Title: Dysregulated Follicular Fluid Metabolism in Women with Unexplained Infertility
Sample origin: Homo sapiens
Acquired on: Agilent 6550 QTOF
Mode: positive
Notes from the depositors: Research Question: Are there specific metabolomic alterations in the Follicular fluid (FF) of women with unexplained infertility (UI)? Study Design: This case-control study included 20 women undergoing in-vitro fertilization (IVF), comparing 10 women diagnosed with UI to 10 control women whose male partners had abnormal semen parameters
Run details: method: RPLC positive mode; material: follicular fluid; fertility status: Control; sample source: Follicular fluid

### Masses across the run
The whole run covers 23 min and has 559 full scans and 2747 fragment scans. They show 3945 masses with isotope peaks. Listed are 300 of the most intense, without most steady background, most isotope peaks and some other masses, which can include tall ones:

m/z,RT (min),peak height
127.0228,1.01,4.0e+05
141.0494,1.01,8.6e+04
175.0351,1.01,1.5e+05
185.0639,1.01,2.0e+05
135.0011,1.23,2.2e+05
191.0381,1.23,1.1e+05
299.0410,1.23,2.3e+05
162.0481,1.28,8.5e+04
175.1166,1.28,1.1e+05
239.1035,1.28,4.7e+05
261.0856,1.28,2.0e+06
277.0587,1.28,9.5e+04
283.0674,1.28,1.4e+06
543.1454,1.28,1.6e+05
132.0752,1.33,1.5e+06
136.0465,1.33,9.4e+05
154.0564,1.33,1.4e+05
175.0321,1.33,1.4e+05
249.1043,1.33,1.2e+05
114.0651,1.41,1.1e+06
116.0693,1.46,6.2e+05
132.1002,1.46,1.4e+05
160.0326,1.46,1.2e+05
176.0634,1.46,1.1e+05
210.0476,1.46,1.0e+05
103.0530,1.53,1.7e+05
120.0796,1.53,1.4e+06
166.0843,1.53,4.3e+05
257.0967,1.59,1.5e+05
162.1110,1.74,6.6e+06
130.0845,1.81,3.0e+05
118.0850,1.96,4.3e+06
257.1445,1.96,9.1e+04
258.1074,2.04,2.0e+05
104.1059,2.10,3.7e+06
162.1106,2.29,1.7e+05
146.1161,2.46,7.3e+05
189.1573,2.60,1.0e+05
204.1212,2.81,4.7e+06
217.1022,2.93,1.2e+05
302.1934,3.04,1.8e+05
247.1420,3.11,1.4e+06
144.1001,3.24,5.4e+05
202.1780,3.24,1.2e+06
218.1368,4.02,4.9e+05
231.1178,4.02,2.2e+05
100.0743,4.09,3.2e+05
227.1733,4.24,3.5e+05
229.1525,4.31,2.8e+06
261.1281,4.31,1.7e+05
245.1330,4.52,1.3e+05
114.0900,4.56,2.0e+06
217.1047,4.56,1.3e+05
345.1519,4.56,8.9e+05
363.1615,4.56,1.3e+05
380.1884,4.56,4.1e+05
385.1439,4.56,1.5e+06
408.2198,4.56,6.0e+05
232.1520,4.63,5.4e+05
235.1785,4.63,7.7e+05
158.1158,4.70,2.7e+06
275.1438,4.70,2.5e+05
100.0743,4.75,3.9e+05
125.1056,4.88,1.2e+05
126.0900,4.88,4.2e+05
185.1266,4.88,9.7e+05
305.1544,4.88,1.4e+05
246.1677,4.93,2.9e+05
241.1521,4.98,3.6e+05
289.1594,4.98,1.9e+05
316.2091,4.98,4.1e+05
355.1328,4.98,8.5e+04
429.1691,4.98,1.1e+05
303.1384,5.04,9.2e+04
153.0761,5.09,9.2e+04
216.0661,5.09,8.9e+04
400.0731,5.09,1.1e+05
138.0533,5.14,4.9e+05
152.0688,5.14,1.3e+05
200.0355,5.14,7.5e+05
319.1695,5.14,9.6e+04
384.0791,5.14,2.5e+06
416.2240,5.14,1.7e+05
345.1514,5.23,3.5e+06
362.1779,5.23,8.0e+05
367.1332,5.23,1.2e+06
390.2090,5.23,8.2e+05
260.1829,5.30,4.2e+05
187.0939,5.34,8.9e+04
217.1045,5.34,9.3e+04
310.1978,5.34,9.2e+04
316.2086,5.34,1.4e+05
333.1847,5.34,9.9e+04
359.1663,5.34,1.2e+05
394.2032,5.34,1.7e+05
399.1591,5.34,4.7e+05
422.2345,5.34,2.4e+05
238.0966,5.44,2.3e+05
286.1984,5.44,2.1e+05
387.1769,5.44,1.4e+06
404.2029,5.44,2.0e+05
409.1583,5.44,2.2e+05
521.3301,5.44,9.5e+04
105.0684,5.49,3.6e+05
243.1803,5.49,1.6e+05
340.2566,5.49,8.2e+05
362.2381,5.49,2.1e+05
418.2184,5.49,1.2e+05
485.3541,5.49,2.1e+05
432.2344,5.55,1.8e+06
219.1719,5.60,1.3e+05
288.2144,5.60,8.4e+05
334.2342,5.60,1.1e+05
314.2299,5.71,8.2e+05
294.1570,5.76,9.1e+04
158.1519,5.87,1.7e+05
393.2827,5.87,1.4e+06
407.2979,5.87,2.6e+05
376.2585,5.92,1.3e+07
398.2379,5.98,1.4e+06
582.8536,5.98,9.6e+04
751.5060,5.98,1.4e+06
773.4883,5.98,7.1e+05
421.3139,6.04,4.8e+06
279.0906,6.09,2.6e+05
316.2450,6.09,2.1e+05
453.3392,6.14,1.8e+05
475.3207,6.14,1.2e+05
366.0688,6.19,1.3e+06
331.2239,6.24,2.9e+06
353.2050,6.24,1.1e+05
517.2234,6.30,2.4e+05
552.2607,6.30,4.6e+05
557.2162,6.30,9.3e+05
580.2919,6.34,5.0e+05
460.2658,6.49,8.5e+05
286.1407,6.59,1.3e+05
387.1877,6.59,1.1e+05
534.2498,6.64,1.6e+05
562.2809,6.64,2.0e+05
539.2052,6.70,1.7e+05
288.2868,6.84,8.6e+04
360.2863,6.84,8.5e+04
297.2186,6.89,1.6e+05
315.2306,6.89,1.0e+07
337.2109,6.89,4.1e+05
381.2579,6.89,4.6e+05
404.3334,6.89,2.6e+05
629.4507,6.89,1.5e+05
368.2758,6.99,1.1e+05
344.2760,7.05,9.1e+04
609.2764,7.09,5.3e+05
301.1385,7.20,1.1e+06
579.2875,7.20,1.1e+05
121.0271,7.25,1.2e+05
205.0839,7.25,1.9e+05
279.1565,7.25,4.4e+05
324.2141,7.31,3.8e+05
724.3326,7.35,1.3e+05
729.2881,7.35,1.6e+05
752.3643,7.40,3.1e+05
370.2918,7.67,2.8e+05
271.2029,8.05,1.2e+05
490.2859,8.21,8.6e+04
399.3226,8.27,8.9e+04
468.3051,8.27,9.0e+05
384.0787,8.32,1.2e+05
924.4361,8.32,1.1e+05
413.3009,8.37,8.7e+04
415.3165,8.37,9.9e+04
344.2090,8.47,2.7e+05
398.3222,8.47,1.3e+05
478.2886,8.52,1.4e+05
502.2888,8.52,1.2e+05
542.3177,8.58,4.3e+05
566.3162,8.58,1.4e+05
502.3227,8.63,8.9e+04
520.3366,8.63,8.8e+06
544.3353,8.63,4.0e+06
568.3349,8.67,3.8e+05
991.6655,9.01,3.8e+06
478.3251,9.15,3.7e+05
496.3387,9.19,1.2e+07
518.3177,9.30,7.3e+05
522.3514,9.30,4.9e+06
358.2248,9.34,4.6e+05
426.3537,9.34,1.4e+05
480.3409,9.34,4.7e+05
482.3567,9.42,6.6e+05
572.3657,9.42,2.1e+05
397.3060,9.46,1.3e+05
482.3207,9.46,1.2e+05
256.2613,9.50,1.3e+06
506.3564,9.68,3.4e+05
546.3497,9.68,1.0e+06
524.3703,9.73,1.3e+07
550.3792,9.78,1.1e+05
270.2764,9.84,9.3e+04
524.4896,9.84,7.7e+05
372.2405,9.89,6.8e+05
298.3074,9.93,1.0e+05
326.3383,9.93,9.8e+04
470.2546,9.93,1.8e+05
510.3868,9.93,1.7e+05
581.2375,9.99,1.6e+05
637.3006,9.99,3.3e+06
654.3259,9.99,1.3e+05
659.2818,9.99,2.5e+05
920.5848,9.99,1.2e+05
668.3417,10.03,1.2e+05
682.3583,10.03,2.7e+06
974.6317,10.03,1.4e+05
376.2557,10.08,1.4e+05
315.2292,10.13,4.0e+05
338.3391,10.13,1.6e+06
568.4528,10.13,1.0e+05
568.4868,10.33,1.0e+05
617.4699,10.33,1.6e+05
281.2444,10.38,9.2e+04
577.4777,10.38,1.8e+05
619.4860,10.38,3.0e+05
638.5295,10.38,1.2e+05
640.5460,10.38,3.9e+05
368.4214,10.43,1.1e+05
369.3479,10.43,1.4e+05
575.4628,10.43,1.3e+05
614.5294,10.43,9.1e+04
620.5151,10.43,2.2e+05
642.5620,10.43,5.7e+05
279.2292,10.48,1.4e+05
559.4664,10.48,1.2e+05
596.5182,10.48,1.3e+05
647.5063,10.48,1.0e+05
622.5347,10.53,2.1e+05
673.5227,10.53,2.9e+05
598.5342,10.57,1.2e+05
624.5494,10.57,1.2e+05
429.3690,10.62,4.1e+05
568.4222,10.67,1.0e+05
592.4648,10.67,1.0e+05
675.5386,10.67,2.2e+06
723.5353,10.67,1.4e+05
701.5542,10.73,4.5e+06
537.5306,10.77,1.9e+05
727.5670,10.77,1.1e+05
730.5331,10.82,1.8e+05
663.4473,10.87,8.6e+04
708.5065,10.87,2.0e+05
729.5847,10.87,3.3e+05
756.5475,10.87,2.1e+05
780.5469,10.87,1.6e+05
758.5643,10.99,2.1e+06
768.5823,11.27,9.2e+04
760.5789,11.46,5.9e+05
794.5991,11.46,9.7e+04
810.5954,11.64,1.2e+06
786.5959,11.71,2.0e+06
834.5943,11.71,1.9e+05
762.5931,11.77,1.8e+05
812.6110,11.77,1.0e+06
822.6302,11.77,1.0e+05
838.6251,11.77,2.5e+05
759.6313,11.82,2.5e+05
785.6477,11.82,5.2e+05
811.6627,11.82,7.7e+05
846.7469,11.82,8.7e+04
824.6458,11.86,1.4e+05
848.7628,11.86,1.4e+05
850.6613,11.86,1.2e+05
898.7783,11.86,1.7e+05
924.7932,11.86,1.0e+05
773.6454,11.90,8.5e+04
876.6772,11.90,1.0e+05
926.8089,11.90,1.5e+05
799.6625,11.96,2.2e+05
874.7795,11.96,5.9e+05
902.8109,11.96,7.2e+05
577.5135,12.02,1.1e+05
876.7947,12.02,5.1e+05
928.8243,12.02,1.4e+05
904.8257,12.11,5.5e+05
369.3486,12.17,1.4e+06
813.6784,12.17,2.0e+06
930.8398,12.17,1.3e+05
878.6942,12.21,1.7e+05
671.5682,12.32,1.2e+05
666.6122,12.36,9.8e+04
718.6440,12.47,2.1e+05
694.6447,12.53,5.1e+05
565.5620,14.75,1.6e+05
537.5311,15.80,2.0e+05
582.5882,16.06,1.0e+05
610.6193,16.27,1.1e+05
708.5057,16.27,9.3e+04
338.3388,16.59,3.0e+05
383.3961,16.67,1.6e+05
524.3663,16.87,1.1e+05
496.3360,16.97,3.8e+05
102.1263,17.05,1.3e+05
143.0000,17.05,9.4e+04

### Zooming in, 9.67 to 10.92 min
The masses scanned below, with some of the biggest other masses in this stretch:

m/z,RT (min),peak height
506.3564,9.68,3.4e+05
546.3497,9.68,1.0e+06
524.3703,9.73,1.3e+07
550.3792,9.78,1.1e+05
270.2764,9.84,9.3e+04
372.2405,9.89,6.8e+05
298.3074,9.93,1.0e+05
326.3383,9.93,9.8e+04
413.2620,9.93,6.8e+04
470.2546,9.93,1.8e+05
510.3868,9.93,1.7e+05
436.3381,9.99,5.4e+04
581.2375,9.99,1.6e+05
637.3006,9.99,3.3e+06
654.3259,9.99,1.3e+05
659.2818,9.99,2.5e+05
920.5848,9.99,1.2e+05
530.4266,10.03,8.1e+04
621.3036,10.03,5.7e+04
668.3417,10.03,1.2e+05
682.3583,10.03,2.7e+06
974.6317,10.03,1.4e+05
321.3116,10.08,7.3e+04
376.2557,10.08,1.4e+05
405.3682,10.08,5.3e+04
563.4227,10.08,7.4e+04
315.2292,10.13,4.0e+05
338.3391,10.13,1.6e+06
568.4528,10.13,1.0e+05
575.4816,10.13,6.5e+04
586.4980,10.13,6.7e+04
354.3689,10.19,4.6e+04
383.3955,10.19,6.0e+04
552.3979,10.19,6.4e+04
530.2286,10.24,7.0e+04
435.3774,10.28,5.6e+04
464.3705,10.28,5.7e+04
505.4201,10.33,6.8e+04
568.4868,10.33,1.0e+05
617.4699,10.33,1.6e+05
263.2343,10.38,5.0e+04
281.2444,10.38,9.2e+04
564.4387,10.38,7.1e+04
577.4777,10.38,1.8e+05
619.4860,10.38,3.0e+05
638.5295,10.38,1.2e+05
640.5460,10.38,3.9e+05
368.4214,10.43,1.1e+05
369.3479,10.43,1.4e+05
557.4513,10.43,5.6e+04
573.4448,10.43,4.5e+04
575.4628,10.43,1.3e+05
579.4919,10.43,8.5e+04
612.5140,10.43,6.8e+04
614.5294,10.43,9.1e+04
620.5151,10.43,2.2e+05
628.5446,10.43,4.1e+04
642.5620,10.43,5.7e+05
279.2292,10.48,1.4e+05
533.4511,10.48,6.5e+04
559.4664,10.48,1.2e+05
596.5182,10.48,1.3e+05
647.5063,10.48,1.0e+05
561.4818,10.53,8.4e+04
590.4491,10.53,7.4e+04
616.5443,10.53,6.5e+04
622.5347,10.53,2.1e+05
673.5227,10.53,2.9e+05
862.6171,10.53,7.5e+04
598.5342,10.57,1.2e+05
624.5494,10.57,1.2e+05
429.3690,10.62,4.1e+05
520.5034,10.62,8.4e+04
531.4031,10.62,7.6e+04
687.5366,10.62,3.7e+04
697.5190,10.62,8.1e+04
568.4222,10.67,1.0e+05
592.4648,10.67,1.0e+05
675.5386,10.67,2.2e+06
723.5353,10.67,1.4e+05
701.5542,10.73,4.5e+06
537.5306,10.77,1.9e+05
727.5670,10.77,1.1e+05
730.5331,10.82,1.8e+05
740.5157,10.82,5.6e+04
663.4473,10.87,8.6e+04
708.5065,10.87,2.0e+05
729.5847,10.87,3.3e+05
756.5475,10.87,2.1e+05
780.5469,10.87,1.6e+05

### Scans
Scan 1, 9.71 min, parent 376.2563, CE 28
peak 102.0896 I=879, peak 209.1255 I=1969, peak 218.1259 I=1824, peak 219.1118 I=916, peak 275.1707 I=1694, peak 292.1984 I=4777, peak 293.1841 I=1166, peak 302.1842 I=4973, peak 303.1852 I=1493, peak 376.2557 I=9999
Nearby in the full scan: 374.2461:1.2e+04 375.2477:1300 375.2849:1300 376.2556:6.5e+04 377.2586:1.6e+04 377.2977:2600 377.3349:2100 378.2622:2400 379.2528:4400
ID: C21H34N3O3+; most likely C21H33N3O3 as [M+H]+. No structure assigned. Likely class: Benzene and substituted derivatives.
Peaks: 102.0896 C5H12NO+; 209.1255 C11H17N2O2+ (C10H17NO lost); 218.1259 C12H16N3O+ (C9H18O2 lost); 275.1707 C16H23N2O2+ (C5H11NO lost); 292.1984 C16H26N3O2+ (C5H8O lost); 293.1841 C16H25N2O3+ (C5H9N lost); 376.2557 C21H34N3O3+ (precursor)
Candidates for C21H33N3O3 [M+H]+, with the chance of each: CC(C)(C)C(=O)Nc1cc(NC(=O)C(C)(C)C)cc(NC(=O)C(C)(C)C)c1, p=0.62; not listed, p=0.38

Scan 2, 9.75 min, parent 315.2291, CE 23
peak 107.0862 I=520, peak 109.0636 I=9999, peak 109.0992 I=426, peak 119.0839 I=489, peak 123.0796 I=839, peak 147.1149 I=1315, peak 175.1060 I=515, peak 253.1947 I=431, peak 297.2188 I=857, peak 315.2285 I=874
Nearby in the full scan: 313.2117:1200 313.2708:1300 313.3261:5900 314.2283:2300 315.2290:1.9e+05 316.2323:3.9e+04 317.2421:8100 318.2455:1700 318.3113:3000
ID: Tentatively progesterone, CC(=O)C1CCC2C3CCC4=CC(=O)CCC4(C)C3CCC12C (C21H30O2, [M+H]+). Likely class: Steroids and steroid derivatives.
Peaks: 109.0636 C7H9O+; 109.0992 C8H13+; 119.0839 C9H11+ (C12H20O2 lost); 123.0796 C8H11O+ (C13H20O lost); 147.1149 C11H15+ (C10H16O2 lost); 297.2188 C21H29O+ (H2O lost); 315.2285 C21H31O2+ (precursor)
Candidates for C21H30O2 [M+H]+, with the chance of each: progesterone, CC(=O)C1CCC2C3CCC4=CC(=O)CCC4(C)C3CCC12C, p=0.57; C=C1CCC(O)CC1=CC=C1CCCC2(C)C(C(C)=O)CCC12, p=0.08; CC(=O)C1CCC2C1CCC1(C)C2CCC2=CC(=O)CCC21C, p=0.07; CC(C)C12CCC3C(CCC4=CC(=O)CCC43C)C1CCC2=O, p=0.04; not listed, p=0.24

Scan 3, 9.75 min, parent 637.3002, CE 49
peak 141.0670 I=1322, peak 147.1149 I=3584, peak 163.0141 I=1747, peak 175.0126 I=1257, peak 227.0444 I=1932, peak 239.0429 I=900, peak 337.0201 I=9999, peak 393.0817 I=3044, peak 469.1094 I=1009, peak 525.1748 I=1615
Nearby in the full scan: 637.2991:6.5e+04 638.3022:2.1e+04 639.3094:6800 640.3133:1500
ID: Tentative composition C33H51O8P2+.
Peaks: 147.1149 C11H15+; 163.0141 C5H8O4P+; 175.0126 C6H8O4P+; 227.0444 C10H12O4P+; 393.0817 C15H23O8P2+; 469.1094 C21H27O8P2+ (C12H24 lost); 525.1748 C25H35O8P2+ (C8H16 lost)
Candidates for C33H50O8P2 [M+H]+, with the chance of each: CC(C)(C)c1ccc(OP2(=O)OCC3(CO2)COP(=O)(Oc2ccc(C(C)(C)C)cc2C(C)(C)C)OC3)c(C(C)(C)C)c1, p=0.26; CC(C)(C)c1cccc(C(C)(C)C)c1OP1(=O)OCC2(CO1)COP(=O)(Oc1c(C(C)(C)C)cccc1C(C)(C)C)OC2 (in silico), p=0.07; not listed, p=0.67

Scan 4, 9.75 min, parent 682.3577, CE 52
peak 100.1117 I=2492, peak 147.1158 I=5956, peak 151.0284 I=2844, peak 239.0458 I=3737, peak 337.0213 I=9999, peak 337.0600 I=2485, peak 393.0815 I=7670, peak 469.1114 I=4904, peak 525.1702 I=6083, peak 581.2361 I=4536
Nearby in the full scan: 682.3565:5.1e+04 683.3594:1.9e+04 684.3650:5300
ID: Small ions: 147.1158 C11H15+, 100.1117 C6H14N+.

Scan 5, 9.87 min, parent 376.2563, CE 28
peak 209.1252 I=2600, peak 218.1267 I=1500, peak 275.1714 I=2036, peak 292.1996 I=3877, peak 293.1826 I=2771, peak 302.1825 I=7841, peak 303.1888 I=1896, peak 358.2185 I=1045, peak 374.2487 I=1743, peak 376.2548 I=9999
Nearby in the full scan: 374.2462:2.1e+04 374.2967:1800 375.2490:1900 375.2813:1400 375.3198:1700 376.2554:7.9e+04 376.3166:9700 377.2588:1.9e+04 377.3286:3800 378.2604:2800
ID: C21H34N3O3+; most likely C21H33N3O3 as [M+H]+. No structure assigned. Likely class: Benzene and substituted derivatives.
Peaks: 209.1252 C11H17N2O2+ (C10H17NO lost); 218.1267 C12H16N3O+ (C9H18O2 lost); 275.1714 C16H23N2O2+ (C5H11NO lost); 292.1996 C16H26N3O2+ (C5H8O lost); 293.1826 C16H25N2O3+ (C5H9N lost); 302.1825 C17H24N3O2+ (C4H10O lost); 376.2548 C21H34N3O3+ (precursor)
Candidates for C21H33N3O3 [M+H]+, with the chance of each: CC(C)(C)C(=O)Nc1cc(NC(=O)C(C)(C)C)cc(NC(=O)C(C)(C)C)c1, p=0.61; not listed, p=0.39

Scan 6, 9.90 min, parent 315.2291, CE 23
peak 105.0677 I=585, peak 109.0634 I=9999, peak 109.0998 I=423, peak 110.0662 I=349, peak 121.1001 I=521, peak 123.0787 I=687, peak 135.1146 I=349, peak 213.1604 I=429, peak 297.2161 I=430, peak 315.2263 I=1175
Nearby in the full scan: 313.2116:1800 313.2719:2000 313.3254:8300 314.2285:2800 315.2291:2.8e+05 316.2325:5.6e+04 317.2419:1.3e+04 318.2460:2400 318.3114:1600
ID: Tentatively progesterone, CC(=O)C1CCC2C3CCC4=CC(=O)CCC4(C)C3CCC12C (C21H30O2, [M+H]+). Likely class: Steroids and steroid derivatives.
Peaks: 105.0677 C8H9+; 109.0634 C7H9O+; 109.0998 C8H13+; 121.1001 C9H13+ (C12H18O2 lost); 123.0787 C8H11O+ (C13H20O lost); 213.1604 C16H21+ (C5H10O2 lost); 297.2161 C21H29O+ (H2O lost); 315.2263 C21H31O2+ (precursor)
Candidates for C21H30O2 [M+H]+, with the chance of each: progesterone, CC(=O)C1CCC2C3CCC4=CC(=O)CCC4(C)C3CCC12C, p=0.57; C=C1CCC(O)CC1=CC=C1CCCC2(C)C(C(C)=O)CCC12, p=0.08; CC(=O)C1CCC2C1CCC1(C)C2CCC2=CC(=O)CCC21C, p=0.07; CC(C)C12CCC3C(CCC4=CC(=O)CCC43C)C1CCC2=O, p=0.04; not listed, p=0.24

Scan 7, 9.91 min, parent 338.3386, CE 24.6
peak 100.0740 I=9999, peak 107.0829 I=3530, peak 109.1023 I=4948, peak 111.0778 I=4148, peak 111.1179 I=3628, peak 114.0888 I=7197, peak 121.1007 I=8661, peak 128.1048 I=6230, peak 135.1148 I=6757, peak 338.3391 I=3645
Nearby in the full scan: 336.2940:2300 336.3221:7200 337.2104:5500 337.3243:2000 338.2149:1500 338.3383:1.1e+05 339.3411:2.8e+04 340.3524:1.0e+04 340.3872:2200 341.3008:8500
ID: Ion formula C22H44NO+; adduct and structure open. A better scan would help confirm this.

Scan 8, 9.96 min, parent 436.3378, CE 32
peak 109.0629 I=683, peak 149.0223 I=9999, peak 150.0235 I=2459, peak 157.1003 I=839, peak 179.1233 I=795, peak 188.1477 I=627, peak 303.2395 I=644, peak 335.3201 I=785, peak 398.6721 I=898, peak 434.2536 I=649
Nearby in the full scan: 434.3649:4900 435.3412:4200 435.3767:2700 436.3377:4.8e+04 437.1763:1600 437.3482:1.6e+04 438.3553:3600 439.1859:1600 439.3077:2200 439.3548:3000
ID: Tentative composition C26H46NO4+. Likely class: Benzene and substituted derivatives.
Peaks: 109.0629 C7H9O+; 149.0223 C8H5O3+; 157.1003 C12H13+

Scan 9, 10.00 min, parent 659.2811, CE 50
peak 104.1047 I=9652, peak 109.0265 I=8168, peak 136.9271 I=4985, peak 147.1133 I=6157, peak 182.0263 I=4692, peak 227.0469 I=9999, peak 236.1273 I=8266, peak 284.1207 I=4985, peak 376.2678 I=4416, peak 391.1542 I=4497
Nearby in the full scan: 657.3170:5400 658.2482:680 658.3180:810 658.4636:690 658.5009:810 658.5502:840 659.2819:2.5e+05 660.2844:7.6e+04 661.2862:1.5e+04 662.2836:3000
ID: This mass peaks at the same time as that of scan 3, and the two masses fit one molecule, C33H50O8P2, as [M+H]+ there and [M+Na]+ here. The ion is then C33H50NaO8P2+.
Peaks: 109.0265 C6H5O2+; 391.1542 C21H29O3P2+

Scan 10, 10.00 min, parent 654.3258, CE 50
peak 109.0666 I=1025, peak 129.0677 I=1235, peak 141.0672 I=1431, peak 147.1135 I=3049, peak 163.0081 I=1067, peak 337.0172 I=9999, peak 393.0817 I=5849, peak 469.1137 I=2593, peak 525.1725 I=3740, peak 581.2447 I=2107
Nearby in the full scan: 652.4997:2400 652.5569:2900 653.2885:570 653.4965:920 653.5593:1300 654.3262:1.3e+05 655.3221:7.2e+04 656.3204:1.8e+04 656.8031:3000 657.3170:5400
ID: This mass peaks at the same time as that of scan 3, and the two masses fit one molecule, C33H50O8P2, as [M+H]+ there and [M+NH4]+ here. That would make the ion C33H54NO8P2+.

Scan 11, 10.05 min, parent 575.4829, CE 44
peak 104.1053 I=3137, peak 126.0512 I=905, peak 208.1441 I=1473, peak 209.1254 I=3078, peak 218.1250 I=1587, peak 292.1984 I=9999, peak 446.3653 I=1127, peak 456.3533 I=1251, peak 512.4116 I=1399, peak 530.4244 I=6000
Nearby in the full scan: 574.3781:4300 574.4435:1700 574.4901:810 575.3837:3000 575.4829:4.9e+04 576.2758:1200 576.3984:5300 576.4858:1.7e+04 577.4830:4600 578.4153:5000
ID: Neutral losses: C2H7N to 530.4244. Small ions: 104.1053 C5H14NO+.

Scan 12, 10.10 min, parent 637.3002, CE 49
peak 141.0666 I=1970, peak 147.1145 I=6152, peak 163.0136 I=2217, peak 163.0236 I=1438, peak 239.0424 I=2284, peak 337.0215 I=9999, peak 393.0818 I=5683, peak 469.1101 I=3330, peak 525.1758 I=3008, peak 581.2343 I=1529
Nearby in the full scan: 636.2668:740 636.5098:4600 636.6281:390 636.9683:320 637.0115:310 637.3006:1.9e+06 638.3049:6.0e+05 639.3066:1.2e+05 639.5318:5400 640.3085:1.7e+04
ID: Tentative composition C33H51O8P2+.
Peaks: 141.0666 C4H14O3P+; 147.1145 C11H15+; 163.0136 C5H8O4P+; 239.0424 C4H17O7P2+; 393.0818 C15H23O8P2+; 469.1101 C21H27O8P2+ (C12H24 lost); 525.1758 C25H35O8P2+ (C8H16 lost); 581.2343 C29H43O8P2+ (C4H8 lost)
Candidates for C33H50O8P2 [M+H]+, with the chance of each: CC(C)(C)c1ccc(OP2(=O)OCC3(CO2)COP(=O)(Oc2ccc(C(C)(C)C)cc2C(C)(C)C)OC3)c(C(C)(C)C)c1, p=0.26; CC(C)(C)c1cccc(C(C)(C)C)c1OP1(=O)OCC2(CO1)COP(=O)(Oc1c(C(C)(C)C)cccc1C(C)(C)C)OC2 (in silico), p=0.07; not listed, p=0.67

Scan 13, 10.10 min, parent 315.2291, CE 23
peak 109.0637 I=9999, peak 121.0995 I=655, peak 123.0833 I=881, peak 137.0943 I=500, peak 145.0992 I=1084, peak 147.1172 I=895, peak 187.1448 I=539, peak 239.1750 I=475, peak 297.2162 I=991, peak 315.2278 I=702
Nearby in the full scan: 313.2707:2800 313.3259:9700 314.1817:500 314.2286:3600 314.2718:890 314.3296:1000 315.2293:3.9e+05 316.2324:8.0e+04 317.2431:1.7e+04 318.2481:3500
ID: Tentatively progesterone, CC(=O)C1CCC2C3CCC4=CC(=O)CCC4(C)C3CCC12C (C21H30O2, [M+H]+). Likely class: Steroids and steroid derivatives.
Peaks: 109.0637 C7H9O+; 121.0995 C9H13+ (C12H18O2 lost); 137.0943 C9H13O+ (C12H18O lost); 145.0992 C11H13+ (C10H18O2 lost); 187.1448 C14H19+ (C7H12O2 lost); 297.2162 C21H29O+ (H2O lost); 315.2278 C21H31O2+ (precursor)
Candidates for C21H30O2 [M+H]+, with the chance of each: progesterone, CC(=O)C1CCC2C3CCC4=CC(=O)CCC4(C)C3CCC12C, p=0.58; C=C1CCC(O)CC1=CC=C1CCCC2(C)C(C(C)=O)CCC12, p=0.08; CC(=O)C1CCC2C1CCC1(C)C2CCC2=CC(=O)CCC21C, p=0.07; CC(C)C12CCC3C(CCC4=CC(=O)CCC43C)C1CCC2=O, p=0.04; not listed, p=0.23

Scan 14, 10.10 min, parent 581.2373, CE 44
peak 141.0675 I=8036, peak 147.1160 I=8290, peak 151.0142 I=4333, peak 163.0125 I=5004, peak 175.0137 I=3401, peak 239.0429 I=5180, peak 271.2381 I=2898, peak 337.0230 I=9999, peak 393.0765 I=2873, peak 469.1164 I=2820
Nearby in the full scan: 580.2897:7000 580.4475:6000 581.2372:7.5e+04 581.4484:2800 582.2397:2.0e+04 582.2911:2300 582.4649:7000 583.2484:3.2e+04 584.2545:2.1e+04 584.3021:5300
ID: Elutes with scan 12, which has this ion among its fragments, so it may be a piece broken off in the ion source. Going by this scan only: Small ions: 147.1160 C11H15+, 141.0675 C11H9+.

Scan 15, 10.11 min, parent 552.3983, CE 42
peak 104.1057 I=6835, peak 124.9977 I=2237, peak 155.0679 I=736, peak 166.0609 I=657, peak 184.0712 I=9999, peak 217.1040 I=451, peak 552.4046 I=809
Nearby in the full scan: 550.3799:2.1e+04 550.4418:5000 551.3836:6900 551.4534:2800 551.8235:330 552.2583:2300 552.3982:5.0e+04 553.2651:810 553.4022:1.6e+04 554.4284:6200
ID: [M+H]+ of LPC 20:0, C28H58NO7P (rule-based lipid annotation).
Peaks: 104.1057 C5H14NO+; 124.9977 C2H6O4P+; 155.0679 C8H11O3+; 166.0609 C5H13NO3P+; 184.0712 C5H15NO4P+

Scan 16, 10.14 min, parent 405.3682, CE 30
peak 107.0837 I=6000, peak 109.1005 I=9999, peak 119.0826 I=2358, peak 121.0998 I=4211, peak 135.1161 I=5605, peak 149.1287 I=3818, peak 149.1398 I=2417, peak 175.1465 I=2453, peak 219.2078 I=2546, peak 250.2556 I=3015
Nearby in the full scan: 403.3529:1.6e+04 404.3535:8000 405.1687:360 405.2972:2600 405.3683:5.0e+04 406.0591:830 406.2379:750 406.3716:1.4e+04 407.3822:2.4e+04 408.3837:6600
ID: Formula candidates: C27H49O2+ 0.60. Assuming C27H49O2+: fragments: 219.2078 C16H27+, 175.1465 C13H19+, 135.1161 C10H15+, 121.0998 C9H13+, 109.1005 C8H13+, 107.0837 C8H11+.

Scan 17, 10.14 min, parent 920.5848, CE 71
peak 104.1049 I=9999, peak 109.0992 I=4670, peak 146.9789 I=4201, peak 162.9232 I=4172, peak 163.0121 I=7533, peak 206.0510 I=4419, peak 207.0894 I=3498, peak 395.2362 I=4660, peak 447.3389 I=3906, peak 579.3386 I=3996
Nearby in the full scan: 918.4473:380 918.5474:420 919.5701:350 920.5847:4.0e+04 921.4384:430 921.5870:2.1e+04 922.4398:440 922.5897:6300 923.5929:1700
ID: Small ions: 109.0992 C8H13+, 104.1049 C5H14NO+.

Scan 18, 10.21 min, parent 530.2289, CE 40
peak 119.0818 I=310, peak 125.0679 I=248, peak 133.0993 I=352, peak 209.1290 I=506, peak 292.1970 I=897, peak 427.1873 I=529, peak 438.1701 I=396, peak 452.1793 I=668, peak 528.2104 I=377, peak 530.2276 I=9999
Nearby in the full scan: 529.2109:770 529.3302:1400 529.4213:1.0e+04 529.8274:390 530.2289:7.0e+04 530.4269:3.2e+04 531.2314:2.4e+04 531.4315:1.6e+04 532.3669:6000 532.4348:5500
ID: Neutral losses: C6H6 to 452.1793. Small ions: 133.0993 C10H13+.

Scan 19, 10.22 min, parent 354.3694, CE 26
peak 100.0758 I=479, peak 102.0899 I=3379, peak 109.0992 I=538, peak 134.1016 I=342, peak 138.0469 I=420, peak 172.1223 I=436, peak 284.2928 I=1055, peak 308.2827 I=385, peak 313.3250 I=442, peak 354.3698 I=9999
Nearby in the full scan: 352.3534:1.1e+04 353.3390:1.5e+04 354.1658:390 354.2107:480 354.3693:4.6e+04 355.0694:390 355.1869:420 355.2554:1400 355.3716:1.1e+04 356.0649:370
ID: Tentative composition C23H48NO+.
Peaks: 102.0899 C5H12NO+; 109.0992 C8H13+; 284.2928 C18H38NO+ (C5H10 lost); 354.3698 C23H48NO+ (precursor)
Candidates for C23H48NO [M]+, with the chance of each: 4-methyl-4-octadecylmorpholin-4-ium, CCCCCCCCCCCCCCCCCC[N+]1(C)CCOCC1, p=0.38; not listed, p=0.62

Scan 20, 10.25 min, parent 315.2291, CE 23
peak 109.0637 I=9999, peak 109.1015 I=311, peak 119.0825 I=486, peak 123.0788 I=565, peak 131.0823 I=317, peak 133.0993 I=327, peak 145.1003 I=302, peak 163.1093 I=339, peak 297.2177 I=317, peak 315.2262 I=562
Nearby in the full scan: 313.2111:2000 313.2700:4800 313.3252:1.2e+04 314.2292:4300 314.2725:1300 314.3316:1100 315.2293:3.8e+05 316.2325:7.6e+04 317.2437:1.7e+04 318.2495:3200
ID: Ion formula C21H31O2+; adduct and structure open. Likely class: Steroids and steroid derivatives.
Peaks: 109.0637 C7H9O+; 123.0788 C8H11O+ (C13H20O lost); 315.2262 C21H31O2+ (precursor)

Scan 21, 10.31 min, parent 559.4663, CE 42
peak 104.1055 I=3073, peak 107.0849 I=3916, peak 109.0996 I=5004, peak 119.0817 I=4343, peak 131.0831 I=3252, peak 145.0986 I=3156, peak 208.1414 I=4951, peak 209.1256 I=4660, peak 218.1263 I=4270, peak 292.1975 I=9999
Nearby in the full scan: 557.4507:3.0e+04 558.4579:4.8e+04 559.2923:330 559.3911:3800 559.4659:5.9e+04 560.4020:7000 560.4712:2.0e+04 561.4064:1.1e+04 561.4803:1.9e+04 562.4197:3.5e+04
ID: Small ions: 109.0996 C8H13+, 107.0849 C8H11+, 104.1055 C5H14NO+.

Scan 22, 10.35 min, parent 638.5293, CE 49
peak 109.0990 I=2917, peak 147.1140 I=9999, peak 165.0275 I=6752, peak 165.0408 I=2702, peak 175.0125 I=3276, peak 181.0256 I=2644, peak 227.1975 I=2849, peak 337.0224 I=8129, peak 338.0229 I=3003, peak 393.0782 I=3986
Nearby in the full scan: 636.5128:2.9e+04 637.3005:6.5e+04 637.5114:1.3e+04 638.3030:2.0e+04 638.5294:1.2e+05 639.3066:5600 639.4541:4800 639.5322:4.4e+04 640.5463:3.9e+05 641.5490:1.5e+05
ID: Tentative composition C38H72NO6+.

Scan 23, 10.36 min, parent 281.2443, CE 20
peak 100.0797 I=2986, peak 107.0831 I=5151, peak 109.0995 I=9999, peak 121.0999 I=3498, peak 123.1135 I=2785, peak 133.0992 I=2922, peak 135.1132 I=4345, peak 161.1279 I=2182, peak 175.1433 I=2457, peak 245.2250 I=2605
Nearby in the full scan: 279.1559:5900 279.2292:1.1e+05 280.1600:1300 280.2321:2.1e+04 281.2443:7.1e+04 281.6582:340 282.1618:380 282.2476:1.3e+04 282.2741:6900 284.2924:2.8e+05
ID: Ion formula C18H33O2+; adduct and structure open.

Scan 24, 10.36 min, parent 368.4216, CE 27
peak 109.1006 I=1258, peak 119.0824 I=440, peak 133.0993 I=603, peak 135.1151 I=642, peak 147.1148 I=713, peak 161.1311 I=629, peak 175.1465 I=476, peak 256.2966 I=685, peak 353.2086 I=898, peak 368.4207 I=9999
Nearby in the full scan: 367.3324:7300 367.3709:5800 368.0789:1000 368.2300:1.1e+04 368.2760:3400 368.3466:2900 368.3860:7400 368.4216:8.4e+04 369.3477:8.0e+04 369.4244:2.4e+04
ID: Tentative composition C25H54N+.

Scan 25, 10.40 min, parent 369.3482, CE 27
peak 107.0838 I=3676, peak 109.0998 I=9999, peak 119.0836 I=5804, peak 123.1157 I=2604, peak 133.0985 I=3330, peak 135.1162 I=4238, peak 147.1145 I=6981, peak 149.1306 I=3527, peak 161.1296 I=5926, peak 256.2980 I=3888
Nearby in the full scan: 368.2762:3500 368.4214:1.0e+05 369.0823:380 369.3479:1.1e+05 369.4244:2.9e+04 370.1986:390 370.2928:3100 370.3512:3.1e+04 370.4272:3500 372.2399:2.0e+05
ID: Ion formula C27H45+; adduct and structure open. Likely class: Steroids and steroid derivatives.
Peaks: 107.0838 C8H11+; 109.0998 C8H13+; 119.0836 C9H11+; 123.1157 C9H15+; 135.1162 C10H15+; 147.1145 C11H15+; 149.1306 C11H17+; 161.1296 C12H17+

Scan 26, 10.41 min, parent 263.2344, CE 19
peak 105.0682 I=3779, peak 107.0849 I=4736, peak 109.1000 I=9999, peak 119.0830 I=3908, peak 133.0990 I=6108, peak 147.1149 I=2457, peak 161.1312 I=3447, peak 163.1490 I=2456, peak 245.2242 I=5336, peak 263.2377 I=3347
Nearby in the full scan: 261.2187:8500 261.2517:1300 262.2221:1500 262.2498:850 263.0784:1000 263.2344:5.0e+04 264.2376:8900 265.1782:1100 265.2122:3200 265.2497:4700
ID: Ion formula C18H31O+; adduct and structure open.
Peaks: 105.0682 C8H9+ (C10H22O lost); 107.0849 C8H11+ (C10H20O lost); 109.1000 C8H13+ (C10H18O lost); 133.0990 C10H13+ (C8H18O lost); 147.1149 C11H15+ (C7H16O lost); 161.1312 C12H17+ (C6H14O lost); 245.2242 C18H29+ (H2O lost)

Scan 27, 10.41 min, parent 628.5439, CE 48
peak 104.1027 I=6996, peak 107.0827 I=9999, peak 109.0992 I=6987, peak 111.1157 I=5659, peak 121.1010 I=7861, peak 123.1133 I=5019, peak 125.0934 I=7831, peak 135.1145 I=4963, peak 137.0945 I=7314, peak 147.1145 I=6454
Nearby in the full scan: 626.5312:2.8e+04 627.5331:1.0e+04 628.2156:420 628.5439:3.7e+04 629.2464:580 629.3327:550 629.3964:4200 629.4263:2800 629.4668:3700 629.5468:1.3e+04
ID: Small ions: 147.1145 C11H15+, 135.1145 C10H15+, 111.1157 C8H15+, 109.0992 C8H13+.

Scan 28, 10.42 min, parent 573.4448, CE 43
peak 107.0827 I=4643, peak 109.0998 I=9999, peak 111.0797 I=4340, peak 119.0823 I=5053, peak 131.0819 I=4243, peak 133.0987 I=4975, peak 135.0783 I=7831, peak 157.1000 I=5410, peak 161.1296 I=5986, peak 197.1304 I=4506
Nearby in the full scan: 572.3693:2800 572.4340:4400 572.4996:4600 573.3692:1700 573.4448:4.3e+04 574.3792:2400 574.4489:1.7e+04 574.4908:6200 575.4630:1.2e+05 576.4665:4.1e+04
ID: Small ions: 157.1000 C12H13+, 111.0797 C7H11O+, 109.0998 C8H13+.

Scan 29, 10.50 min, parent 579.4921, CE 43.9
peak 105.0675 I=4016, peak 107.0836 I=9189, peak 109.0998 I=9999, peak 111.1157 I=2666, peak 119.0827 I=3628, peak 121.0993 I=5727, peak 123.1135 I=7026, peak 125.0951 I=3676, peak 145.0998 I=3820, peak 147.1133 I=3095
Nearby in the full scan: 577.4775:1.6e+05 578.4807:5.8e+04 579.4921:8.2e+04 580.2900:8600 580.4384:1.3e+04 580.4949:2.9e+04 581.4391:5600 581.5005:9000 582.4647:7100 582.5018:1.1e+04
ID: Small ions: 145.0998 C11H13+, 125.0951 C8H13O+, 121.0993 C9H13+, 111.1157 C8H15+, 109.0998 C8H13+, 107.0836 C8H11+.

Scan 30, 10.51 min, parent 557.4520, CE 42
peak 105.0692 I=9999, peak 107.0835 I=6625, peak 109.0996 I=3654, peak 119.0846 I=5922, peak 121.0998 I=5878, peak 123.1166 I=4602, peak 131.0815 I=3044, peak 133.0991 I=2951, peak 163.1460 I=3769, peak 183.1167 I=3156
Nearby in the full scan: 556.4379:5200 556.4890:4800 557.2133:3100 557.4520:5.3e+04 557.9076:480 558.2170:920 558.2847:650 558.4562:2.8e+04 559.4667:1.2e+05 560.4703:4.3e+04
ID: Tentative composition C36H61O4+.

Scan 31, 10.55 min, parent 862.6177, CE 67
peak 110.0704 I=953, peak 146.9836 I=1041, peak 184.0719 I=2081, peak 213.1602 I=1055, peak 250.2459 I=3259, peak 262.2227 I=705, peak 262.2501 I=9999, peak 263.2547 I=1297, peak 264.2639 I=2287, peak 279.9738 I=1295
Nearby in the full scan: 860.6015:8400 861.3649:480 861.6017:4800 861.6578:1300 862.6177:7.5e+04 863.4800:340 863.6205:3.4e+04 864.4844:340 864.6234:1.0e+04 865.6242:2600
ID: C46H88NO13+; most likely C46H87NO13 as [M+H]+. No structure assigned. Likely class: Sphingolipids.
Peaks: 213.1602 C16H21+; 262.2501 C18H32N+; 264.2639 C18H34N+

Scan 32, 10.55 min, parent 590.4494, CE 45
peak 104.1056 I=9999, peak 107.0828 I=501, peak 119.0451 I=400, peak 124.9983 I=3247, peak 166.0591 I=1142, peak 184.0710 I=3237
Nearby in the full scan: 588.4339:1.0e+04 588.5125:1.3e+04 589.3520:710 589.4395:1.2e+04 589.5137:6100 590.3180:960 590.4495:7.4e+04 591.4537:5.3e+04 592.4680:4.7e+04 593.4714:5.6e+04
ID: A weak lead: LPC O-24:2, C32H64NO6P, [M+H]+.
Peaks: 104.1056 C5H14NO+; 124.9983 C2H6O4P+; 184.0710 C5H15NO4P+

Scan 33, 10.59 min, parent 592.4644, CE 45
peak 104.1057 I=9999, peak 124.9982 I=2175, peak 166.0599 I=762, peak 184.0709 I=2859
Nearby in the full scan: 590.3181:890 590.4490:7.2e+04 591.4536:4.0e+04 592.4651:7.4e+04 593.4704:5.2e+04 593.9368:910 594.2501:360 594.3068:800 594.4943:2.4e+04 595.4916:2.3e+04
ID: [M+H]+ of LPC O-24:1, C32H66NO6P.
Peaks: 104.1057 C5H14NO+; 124.9982 C2H6O4P+; 166.0599 C5H13NO3P+; 184.0709 C5H15NO4P+

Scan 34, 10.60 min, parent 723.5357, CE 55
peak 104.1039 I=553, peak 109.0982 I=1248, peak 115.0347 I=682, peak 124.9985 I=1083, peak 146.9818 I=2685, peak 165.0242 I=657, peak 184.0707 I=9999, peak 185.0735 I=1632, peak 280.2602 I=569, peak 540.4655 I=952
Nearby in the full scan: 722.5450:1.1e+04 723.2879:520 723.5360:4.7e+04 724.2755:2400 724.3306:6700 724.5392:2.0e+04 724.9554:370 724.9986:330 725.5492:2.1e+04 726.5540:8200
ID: Ion formula C39H77N2NaO6P+; adduct and structure open. Likely class: Sphingolipids. This ion alone may not settle the call.
Peaks: 115.0347 C3H8NaO3+; 146.9818 C4H4O4P+; 165.0242 C5H6N2NaO3+; 280.2602 C18H34NO+

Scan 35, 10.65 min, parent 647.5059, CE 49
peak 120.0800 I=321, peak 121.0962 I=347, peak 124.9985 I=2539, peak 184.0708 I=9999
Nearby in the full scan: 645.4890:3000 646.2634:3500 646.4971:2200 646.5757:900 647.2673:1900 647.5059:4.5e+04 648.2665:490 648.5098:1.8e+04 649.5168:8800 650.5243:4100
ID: [M+H]+ of SM 30:1;O2, C35H71N2O6P (rule-based lipid annotation).
Peaks: 124.9985 C2H6O4P+; 184.0708 C5H15NO4P+

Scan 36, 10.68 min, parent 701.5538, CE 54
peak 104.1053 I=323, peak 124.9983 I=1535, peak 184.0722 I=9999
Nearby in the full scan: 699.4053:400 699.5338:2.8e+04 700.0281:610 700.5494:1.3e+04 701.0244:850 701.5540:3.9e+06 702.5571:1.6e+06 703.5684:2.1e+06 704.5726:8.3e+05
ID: Lipid: SM 34:2;O2 (C39H77N2O6P, [M+H]+). Sum composition; the individual chains are not resolved.
Peaks: 124.9983 C2H6O4P+; 184.0722 C5H15NO4P+

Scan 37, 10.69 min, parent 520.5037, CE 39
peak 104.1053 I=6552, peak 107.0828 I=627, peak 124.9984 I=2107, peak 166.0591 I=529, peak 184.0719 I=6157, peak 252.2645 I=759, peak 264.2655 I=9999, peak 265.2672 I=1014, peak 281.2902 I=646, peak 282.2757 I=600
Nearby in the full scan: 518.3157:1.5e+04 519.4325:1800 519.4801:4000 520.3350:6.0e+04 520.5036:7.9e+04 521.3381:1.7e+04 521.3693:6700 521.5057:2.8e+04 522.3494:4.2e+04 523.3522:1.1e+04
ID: Precursor ion composition C34H66NO2+; no structure assigned.
Peaks: 104.1053 C5H14NO+; 252.2645 C17H34N+; 264.2655 C18H34N+; 282.2757 C18H36NO+

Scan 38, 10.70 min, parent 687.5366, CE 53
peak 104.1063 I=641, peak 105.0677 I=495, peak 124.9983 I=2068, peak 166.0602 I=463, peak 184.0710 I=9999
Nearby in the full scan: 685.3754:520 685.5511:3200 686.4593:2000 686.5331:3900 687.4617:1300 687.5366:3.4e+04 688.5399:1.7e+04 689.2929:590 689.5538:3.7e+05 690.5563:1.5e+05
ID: Fragments are those of a sphingomyelin. Mass fits SM 33:2;O2, C38H75N2O6P, as [M+H]+.
Peaks: 104.1063 C5H14NO+; 105.0677 C8H9+; 124.9983 C2H6O4P+; 166.0602 C5H13NO3P+; 184.0710 C5H15NO4P+

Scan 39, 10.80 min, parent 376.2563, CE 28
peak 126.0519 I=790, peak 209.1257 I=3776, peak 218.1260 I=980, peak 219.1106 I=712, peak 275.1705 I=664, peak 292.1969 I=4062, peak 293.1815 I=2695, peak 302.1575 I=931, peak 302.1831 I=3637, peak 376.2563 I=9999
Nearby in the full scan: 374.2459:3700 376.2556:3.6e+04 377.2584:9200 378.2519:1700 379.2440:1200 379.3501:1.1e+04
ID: C21H34N3O3+; most likely C21H33N3O3 as [M+H]+. No structure assigned. Likely class: Benzene and substituted derivatives.
Peaks: 209.1257 C11H17N2O2+ (C10H17NO lost); 218.1260 C12H16N3O+ (C9H18O2 lost); 219.1106 C12H15N2O2+ (C9H19NO lost); 275.1705 C16H23N2O2+ (C5H11NO lost); 292.1969 C16H26N3O2+ (C5H8O lost); 293.1815 C16H25N2O3+ (C5H9N lost); 302.1575 C17H22N2O3+•; 302.1831 C17H24N3O2+ (C4H10O lost); 376.2563 C21H34N3O3+ (precursor)
Candidates for C21H33N3O3 [M+H]+, with the chance of each: CC(C)(C)C(=O)Nc1cc(NC(=O)C(C)(C)C)cc(NC(=O)C(C)(C)C)c1, p=0.61; not listed, p=0.39

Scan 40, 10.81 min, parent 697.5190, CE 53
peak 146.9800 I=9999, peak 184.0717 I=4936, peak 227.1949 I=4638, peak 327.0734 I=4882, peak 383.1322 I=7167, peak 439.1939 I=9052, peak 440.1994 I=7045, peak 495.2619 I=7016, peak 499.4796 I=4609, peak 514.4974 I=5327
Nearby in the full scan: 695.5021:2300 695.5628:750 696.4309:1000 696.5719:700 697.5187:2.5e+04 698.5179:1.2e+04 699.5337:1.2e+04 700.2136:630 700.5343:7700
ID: Likely the lipid SM 32:1;O2 (C37H75N2O6P, [M+Na]+). This ion alone may not settle the call.
Peaks: 146.9800 C2H5NaO4P+

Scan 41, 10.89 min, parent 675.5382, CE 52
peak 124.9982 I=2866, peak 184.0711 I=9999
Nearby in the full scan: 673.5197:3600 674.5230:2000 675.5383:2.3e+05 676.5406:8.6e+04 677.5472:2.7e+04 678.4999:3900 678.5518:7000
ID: Comes out with scan 40, and together they fit one molecule, C37H75N2O6P, as [M+Na]+ there and [M+H]+ here. Likely the lipid SM 32:1;O2 (C37H75N2O6P, [M+H]+).
Peaks: 124.9982 C2H6O4P+; 184.0711 C5H15NO4P+

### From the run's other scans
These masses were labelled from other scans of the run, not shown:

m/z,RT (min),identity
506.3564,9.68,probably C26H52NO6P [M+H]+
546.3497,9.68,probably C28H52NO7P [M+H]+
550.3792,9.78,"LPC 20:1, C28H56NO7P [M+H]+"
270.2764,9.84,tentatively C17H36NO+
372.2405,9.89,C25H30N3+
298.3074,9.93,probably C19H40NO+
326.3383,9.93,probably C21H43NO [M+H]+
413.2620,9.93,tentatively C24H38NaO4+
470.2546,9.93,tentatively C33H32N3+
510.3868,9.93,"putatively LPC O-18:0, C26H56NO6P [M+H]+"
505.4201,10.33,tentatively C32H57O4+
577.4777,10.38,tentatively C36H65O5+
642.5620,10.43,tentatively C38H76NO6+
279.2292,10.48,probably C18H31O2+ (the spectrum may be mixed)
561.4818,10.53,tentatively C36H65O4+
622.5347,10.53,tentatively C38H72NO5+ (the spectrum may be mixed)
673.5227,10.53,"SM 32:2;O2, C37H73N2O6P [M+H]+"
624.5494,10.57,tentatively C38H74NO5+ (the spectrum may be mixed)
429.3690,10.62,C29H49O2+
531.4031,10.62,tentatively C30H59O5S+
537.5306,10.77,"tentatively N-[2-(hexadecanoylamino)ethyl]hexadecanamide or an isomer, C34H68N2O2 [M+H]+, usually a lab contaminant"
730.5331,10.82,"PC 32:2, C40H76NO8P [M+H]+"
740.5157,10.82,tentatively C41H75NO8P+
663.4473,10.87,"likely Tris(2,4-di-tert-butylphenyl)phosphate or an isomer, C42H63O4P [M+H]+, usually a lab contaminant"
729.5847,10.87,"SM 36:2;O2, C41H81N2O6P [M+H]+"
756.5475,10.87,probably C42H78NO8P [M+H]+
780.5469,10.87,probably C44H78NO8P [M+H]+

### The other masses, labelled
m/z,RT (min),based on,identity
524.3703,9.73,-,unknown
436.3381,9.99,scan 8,tentatively C26H46NO4+
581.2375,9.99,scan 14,unknown
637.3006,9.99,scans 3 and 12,"tentatively C33H51O8P2+, which with 659.2818 and 654.3259 fits [M+H]+ of C33H50O8P2"
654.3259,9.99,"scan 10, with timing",probably [M+NH4]+ of the molecule that gives 637.3006 (tentatively C33H50O8P2)
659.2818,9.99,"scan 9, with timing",probably [M+Na]+ of the molecule that gives 637.3006 (tentatively C33H50O8P2)
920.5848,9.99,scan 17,unknown
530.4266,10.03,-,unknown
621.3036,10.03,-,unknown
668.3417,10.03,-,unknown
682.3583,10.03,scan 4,unknown
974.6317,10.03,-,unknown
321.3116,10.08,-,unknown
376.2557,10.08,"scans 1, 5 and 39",probably C21H33N3O3 [M+H]+
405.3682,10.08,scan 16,unknown
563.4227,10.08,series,"probably an ethoxylated polymer, one of a series 44.026 Da apart in neutral mass"
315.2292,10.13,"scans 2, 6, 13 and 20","tentatively progesterone, C21H30O2 [M+H]+"
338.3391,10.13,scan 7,probably C22H44NO+
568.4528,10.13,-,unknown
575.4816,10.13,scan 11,unknown
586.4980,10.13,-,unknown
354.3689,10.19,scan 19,tentatively C23H48NO+
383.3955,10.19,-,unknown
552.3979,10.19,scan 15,"LPC 20:0, C28H58NO7P [M+H]+"
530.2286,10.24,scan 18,unknown
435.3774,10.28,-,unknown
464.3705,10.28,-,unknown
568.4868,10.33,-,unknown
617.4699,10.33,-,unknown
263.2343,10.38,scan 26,C18H31O+
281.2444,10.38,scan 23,probably C18H33O2+
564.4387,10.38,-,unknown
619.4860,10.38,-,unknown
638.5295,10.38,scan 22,tentatively C38H72NO6+
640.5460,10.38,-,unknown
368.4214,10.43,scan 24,tentatively C25H54N+
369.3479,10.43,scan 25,C27H45+
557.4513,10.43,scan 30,tentatively C36H61O4+
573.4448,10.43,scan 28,unknown
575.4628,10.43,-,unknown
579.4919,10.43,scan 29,unknown
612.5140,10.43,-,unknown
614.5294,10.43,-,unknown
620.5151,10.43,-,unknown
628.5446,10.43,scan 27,unknown
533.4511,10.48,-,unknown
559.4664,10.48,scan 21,unknown
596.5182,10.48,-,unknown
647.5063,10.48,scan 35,"SM 30:1;O2, C35H71N2O6P [M+H]+"
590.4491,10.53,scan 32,"tentatively LPC O-24:2, C32H64NO6P [M+H]+"
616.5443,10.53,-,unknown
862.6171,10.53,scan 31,probably C46H87NO13 [M+H]+
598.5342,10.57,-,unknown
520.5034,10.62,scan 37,C34H66NO2+
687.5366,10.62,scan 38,"SM 33:2;O2, C38H75N2O6P [M+H]+"
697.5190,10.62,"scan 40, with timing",probably [M+Na]+ of the molecule that gives 675.5386 (likely SM 32:1;O2)
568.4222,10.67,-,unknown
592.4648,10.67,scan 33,"LPC O-24:1, C32H66NO6P [M+H]+"
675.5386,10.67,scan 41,"likely SM 32:1;O2, C37H75N2O6P [M+H]+"
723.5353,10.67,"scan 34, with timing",probably [M+Na]+ of the molecule that gives 701.5542 (SM 34:2;O2)
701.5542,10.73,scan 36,"SM 34:2;O2, C39H77N2O6P [M+H]+"
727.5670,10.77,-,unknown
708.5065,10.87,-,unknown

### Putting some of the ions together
- At 9.99 min, 3 masses probably come from one molecule, C33H50O8P2: 637.3006 [M+H]+, 659.2818 [M+Na]+ and 654.3259 [M+NH4]+.
- At 10.67 min, 2 masses probably come from one molecule, likely SM 32:1;O2 (C37H75N2O6P): 675.5386 [M+H]+ and 697.5190 [M+Na]+.
- At 10.73 min, 2 masses probably come from one molecule, SM 34:2;O2 (C39H77N2O6P): 701.5542 [M+H]+ and 723.5353 [M+Na]+.